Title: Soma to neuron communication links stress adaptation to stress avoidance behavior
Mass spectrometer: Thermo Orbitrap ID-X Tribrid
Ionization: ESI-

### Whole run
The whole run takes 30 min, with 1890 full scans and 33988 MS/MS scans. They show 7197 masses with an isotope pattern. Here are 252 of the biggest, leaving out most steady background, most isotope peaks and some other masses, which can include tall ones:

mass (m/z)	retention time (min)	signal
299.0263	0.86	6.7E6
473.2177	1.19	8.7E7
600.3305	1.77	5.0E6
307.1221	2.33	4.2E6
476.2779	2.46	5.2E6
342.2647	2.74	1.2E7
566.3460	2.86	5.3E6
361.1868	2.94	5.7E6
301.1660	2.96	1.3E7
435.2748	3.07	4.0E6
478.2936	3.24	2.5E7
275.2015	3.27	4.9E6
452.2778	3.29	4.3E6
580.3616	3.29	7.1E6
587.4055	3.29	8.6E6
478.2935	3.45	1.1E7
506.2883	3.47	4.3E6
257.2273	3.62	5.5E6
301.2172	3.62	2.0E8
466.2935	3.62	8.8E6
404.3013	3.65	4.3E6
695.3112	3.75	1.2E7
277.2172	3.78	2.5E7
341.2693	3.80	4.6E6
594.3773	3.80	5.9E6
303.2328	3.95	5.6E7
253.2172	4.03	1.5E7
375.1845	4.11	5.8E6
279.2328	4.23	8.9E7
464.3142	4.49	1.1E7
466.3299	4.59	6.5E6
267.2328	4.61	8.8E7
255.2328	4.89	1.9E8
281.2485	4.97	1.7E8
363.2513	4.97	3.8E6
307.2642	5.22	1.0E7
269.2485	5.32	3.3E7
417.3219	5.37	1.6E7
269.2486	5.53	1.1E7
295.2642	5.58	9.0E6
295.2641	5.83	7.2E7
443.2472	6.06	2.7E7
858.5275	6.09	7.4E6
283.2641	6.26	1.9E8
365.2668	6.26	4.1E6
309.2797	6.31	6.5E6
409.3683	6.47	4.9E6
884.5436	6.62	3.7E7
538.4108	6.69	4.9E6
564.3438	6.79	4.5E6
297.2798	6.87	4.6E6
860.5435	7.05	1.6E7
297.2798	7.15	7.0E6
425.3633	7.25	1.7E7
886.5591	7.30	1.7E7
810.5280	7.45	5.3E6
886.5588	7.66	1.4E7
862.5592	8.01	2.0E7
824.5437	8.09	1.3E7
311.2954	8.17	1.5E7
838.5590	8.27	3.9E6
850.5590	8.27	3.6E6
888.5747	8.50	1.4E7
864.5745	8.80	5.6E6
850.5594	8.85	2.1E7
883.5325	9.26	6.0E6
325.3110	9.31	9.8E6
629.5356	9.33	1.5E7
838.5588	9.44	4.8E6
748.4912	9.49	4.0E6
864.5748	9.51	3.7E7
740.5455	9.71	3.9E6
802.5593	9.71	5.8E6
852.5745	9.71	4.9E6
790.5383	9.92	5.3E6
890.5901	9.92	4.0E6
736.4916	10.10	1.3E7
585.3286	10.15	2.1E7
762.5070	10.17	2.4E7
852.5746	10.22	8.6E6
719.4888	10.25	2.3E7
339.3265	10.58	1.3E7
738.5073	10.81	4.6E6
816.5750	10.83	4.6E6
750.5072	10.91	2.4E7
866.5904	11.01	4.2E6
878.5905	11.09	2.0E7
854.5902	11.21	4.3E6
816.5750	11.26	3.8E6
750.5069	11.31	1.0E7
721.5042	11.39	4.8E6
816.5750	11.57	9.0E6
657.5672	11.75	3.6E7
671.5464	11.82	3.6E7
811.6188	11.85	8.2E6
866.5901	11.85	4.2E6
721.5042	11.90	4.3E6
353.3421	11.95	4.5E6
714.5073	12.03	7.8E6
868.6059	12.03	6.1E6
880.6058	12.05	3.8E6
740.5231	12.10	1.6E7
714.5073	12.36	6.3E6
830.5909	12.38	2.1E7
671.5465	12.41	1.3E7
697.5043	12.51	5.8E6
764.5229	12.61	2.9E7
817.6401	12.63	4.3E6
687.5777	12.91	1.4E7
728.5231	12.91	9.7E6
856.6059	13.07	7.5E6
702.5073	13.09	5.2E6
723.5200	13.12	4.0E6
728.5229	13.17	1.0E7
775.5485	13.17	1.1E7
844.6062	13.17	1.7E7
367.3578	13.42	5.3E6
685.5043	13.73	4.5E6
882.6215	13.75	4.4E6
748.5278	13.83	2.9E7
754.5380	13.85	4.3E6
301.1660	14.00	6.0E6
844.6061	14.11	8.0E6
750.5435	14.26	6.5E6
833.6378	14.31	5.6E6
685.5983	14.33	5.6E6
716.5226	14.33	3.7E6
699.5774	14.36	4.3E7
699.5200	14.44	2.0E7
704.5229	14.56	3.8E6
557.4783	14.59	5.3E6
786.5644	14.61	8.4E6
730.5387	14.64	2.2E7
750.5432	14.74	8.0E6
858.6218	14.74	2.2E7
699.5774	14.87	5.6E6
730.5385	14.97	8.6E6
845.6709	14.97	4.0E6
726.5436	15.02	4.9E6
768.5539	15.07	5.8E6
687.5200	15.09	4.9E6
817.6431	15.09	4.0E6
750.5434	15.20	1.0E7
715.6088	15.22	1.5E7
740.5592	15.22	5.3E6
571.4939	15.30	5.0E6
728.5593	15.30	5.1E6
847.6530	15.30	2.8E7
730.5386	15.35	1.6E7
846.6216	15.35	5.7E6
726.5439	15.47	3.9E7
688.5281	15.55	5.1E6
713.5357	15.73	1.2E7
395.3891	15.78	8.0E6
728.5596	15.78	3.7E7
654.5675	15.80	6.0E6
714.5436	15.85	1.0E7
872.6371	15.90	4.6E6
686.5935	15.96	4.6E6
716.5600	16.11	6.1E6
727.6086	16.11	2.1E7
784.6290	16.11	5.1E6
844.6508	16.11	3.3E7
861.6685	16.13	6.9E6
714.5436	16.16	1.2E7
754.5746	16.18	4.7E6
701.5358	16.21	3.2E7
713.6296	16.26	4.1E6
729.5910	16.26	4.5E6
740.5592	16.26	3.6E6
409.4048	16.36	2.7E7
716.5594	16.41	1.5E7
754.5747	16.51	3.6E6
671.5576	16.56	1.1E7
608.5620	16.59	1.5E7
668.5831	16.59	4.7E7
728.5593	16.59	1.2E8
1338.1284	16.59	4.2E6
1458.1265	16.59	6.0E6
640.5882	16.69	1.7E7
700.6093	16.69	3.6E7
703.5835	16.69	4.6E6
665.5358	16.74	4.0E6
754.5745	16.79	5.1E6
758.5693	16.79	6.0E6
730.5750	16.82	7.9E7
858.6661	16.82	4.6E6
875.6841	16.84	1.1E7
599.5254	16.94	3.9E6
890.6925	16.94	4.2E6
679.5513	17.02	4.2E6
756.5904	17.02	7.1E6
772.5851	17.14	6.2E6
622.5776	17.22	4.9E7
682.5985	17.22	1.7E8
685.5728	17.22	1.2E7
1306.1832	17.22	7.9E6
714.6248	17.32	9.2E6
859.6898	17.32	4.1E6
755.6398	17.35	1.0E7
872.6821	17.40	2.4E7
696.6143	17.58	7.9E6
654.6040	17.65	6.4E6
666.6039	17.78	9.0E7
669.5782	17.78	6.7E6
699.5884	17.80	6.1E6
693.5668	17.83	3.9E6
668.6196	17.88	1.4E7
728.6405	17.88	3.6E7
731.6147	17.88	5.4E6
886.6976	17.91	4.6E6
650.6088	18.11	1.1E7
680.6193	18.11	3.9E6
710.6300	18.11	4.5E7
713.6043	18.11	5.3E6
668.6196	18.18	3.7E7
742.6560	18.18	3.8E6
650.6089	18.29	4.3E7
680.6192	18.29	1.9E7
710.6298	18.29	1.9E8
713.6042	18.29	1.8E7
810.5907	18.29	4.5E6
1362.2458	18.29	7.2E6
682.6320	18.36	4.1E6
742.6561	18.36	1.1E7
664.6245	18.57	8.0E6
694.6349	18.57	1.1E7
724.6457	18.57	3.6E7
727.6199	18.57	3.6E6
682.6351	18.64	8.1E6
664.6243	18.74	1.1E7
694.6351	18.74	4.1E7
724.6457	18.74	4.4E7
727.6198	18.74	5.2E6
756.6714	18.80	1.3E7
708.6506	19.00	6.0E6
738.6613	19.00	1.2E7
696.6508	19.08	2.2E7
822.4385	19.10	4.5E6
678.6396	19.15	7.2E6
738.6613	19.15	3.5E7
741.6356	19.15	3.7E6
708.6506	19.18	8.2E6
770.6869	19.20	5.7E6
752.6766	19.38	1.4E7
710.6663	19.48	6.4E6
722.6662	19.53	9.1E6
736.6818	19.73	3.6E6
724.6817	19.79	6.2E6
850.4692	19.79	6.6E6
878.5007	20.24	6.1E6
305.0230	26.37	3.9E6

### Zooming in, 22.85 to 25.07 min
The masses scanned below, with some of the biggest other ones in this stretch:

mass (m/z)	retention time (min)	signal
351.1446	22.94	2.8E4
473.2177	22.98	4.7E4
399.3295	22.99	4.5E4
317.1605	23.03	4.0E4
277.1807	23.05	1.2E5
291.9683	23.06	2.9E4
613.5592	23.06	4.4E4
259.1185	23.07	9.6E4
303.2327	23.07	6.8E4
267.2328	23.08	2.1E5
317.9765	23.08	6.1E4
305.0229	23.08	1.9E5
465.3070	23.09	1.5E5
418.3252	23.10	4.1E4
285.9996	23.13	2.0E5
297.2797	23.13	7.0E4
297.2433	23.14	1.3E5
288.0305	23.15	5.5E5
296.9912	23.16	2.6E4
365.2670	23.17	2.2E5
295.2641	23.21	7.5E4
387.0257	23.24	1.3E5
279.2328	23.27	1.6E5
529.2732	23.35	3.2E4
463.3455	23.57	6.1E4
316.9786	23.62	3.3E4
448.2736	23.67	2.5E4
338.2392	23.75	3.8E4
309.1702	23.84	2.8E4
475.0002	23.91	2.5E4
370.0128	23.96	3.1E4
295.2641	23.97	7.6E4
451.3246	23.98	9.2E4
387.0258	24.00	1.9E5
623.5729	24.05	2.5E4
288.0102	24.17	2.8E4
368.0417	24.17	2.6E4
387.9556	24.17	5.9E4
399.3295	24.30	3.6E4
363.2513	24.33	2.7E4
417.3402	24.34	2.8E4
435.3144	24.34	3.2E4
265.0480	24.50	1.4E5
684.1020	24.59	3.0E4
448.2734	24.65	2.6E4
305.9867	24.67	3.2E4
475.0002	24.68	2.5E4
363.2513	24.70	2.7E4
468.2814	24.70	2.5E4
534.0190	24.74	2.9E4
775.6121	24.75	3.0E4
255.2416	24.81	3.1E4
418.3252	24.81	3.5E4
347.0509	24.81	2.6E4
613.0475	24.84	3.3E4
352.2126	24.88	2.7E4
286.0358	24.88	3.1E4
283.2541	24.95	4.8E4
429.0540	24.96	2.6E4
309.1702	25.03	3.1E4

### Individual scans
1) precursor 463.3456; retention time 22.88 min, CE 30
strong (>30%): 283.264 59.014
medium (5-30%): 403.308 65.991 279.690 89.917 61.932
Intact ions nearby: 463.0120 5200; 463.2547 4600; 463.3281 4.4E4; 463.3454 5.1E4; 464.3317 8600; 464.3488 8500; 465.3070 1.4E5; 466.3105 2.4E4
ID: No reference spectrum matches. Ranked ion formulas (unconfirmed): C25H51O5S- 0.28; C27H48N2O2P- 0.08. The spectrum may be mixed.

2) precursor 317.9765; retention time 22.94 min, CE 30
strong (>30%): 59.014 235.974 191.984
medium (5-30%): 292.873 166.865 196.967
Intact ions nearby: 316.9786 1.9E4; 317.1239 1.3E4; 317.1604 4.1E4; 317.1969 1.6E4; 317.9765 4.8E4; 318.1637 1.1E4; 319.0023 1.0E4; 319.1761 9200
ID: Likely salt cluster ion: C6H11NO8PNaK-. This scan alone may not settle the call. Estimated probability 0.93.

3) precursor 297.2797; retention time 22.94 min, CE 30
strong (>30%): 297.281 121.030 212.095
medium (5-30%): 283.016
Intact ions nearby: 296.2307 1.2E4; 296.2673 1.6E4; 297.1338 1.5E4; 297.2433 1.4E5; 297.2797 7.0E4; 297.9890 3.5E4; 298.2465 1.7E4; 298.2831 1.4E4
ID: Tentative composition C19H37O2-. The spectrum may be mixed.

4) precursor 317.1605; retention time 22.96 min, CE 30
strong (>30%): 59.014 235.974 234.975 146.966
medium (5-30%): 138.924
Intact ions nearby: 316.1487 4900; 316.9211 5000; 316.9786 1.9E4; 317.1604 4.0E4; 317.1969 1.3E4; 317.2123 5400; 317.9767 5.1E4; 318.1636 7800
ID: Tentative composition C15H25O7-. This scan alone may not settle the call. Some main peaks are unassigned, so the spectrum may be mixed. The spectrum may be mixed.

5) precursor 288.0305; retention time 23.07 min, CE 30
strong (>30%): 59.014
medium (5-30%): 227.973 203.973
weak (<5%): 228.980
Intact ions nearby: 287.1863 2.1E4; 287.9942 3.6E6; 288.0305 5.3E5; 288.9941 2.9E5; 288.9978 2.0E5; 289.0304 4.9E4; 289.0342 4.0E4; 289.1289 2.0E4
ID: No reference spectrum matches. Ranked ion formulas (unconfirmed): C7H15NO7PS- 0.12. The spectrum may be mixed.

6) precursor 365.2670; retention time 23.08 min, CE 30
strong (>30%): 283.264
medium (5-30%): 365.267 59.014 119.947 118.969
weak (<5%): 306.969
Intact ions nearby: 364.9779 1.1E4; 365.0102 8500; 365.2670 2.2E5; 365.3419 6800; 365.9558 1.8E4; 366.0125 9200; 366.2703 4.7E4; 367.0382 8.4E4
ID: Tentative composition C20H38NaO4-. This ion alone may not settle the call. Estimated probability 0.73.
Fragment ions:
365.267 precursor
283.264 C18H35O2- (C2H3NaO2 lost)
59.014 C2H3O2-

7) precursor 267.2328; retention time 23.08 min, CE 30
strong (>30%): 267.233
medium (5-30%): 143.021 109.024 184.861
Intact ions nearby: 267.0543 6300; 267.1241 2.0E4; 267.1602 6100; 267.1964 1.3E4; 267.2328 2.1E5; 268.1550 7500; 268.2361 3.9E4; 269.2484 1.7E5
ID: Tentative composition C17H31O2-. This scan alone may not settle the call.

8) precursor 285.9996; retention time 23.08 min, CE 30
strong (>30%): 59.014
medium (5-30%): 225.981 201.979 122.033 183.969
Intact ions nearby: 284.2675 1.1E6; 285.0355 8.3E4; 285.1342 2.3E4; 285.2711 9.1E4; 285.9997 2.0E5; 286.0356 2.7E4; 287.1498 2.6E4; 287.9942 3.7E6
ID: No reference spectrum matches. Ranked ion formulas (unconfirmed): C6H10ClN3O6P- 0.11.

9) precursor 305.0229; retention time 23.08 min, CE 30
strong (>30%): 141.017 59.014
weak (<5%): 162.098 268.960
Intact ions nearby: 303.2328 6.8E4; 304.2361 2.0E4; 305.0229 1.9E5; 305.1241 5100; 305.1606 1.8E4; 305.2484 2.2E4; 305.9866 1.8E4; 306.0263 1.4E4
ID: Likely salt cluster ion: C8H12O8Na3-. This scan alone may not settle the call. Estimated probability 0.94.

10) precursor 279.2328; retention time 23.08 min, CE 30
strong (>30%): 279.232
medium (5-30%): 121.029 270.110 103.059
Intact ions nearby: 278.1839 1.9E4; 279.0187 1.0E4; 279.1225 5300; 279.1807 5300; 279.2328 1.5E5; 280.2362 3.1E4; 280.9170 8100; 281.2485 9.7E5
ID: Ion formula C18H31O2-; adduct and structure open. This scan alone may not settle the call.

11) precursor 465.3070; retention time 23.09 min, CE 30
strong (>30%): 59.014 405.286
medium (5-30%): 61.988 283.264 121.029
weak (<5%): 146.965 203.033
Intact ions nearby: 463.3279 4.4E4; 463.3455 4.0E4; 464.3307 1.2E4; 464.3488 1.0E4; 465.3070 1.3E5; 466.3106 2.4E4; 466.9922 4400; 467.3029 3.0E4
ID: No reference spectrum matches. No formula scored well. Mass differences fit C2H4O2 to 405.286.

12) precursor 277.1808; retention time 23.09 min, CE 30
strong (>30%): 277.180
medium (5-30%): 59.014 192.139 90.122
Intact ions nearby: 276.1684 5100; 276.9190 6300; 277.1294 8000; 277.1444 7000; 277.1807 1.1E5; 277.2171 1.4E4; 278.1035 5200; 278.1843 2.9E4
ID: Tentative composition C17H25O3-.

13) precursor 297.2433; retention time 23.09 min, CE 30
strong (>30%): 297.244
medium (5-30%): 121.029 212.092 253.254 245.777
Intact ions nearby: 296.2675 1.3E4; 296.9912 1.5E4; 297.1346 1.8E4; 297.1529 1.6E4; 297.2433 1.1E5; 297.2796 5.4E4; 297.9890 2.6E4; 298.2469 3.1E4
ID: Ion formula C18H33O3-; adduct and structure open. The spectrum may be mixed.

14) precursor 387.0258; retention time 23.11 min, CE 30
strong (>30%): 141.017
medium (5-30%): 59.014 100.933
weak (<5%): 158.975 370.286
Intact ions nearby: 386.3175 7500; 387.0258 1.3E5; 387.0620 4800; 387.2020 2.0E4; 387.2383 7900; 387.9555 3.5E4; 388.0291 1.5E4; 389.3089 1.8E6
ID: Likely salt cluster ion: C10H15O10Na4-. Estimated probability 0.86.

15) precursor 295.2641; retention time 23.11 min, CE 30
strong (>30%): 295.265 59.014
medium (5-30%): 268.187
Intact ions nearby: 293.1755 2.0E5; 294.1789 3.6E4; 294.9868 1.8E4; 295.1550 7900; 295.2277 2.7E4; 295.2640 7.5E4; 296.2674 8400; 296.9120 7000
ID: Tentative composition C19H35O2-. This scan alone may not settle the call. Estimated probability 0.83.
Fragment ions:
295.265 precursor
59.014 C2H3O2-
Structure candidates for C19H36O2 [M-H]-, most likely first:
[(E)-heptadec-8-enyl] acetate, CCCCCCCCC=CCCCCCCCOC(C)=O (0.04)
11Z-Heptadecenyl acetate, CCCCCC=CCCCCCCCCCCOC(C)=O (0.04)
[(E)-heptadec-12-enyl] acetate, CCCCC=CCCCCCCCCCCCOC(C)=O (0.03)
other (0.89)

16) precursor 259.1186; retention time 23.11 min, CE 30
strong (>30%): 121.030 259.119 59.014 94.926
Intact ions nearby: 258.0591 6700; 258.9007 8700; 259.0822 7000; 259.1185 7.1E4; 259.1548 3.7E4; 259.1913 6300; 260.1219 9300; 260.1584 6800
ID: Ion formula C12H19O6-; adduct and structure open. This scan alone may not settle the call. Estimated probability 0.92.
Fragment ions:
259.119 precursor
121.030 C7H5O2-
59.014 C2H3O2-

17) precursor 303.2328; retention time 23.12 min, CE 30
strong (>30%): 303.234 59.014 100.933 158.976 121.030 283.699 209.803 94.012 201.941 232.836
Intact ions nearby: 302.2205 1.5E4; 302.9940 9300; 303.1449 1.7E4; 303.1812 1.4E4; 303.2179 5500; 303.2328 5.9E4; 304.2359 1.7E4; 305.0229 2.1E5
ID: Tentative composition C20H31O2-. Some main peaks are unassigned, so the spectrum may be mixed.

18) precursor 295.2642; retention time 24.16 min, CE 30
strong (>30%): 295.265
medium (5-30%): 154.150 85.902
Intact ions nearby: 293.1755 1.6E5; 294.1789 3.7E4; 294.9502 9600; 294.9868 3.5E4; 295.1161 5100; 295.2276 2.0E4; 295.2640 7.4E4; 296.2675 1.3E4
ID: Tentative composition C19H35O2-. This scan alone may not settle the call. The spectrum may be mixed.

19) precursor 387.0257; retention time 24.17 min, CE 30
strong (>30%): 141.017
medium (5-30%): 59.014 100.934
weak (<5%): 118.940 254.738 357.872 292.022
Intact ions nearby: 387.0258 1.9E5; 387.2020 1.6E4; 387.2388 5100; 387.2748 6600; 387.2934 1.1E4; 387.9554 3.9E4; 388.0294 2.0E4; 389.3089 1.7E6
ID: Likely salt cluster ion: C10H15O10Na4-. Estimated probability 0.86.

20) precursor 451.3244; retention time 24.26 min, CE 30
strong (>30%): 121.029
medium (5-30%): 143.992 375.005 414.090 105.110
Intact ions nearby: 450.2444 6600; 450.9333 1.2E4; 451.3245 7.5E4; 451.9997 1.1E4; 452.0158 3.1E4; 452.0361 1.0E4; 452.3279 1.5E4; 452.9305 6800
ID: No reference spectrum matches. Ranked ion formulas (unconfirmed): C27H47O3S- 0.17.

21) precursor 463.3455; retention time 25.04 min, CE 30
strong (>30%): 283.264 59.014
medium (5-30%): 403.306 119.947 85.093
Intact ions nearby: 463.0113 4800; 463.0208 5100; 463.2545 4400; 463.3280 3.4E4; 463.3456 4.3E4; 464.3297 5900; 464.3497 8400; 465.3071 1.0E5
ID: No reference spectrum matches. Ranked ion formulas (unconfirmed): C25H51O5S- 0.14. The spectrum may be mixed.

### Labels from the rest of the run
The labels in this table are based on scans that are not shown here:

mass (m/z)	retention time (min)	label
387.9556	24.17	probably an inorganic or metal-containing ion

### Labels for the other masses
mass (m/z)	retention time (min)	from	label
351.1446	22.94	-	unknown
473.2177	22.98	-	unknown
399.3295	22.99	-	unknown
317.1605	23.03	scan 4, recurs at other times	tentatively C15H25O7- (the spectrum may be mixed) (perhaps background, or a peak's tail)
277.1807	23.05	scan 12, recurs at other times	tentatively C17H25O3- (perhaps background, or a peak's tail)
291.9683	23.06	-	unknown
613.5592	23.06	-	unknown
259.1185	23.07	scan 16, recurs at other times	probably C12H19O6- (perhaps background, or a peak's tail)
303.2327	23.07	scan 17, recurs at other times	tentatively C20H31O2- (the spectrum may be mixed) (perhaps background, or a peak's tail)
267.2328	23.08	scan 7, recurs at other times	tentatively C17H31O2- (perhaps background, or a peak's tail)
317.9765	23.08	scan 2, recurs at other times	probably a salt cluster ion (perhaps background, or a peak's tail)
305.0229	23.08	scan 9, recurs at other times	probably a salt cluster ion (perhaps background, or a peak's tail)
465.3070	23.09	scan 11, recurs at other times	unknown (perhaps background, or a peak's tail)
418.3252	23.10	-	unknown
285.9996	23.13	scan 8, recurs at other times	unknown (perhaps background, or a peak's tail)
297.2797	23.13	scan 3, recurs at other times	tentatively C19H37O2- (the spectrum may be mixed) (perhaps background, or a peak's tail)
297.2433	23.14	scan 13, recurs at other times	probably C18H33O3- (the spectrum may be mixed) (perhaps background, or a peak's tail)
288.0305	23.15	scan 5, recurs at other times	unknown (perhaps background, or a peak's tail)
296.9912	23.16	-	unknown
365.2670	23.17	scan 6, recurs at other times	tentatively C20H38NaO4- (perhaps background, or a peak's tail)
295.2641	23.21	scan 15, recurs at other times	tentatively C19H35O2- (perhaps background, or a peak's tail)
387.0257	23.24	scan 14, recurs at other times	probably a salt cluster ion (perhaps background, or a peak's tail)
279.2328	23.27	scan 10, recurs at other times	probably C18H31O2- (perhaps background, or a peak's tail)
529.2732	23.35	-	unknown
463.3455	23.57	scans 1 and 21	unknown
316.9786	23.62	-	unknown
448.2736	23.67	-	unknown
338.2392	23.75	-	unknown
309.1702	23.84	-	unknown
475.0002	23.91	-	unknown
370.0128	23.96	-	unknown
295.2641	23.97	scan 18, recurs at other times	tentatively C19H35O2- (the spectrum may be mixed) (perhaps background, or a peak's tail)
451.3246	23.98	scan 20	unknown
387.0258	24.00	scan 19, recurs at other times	probably a salt cluster ion (perhaps background, or a peak's tail)
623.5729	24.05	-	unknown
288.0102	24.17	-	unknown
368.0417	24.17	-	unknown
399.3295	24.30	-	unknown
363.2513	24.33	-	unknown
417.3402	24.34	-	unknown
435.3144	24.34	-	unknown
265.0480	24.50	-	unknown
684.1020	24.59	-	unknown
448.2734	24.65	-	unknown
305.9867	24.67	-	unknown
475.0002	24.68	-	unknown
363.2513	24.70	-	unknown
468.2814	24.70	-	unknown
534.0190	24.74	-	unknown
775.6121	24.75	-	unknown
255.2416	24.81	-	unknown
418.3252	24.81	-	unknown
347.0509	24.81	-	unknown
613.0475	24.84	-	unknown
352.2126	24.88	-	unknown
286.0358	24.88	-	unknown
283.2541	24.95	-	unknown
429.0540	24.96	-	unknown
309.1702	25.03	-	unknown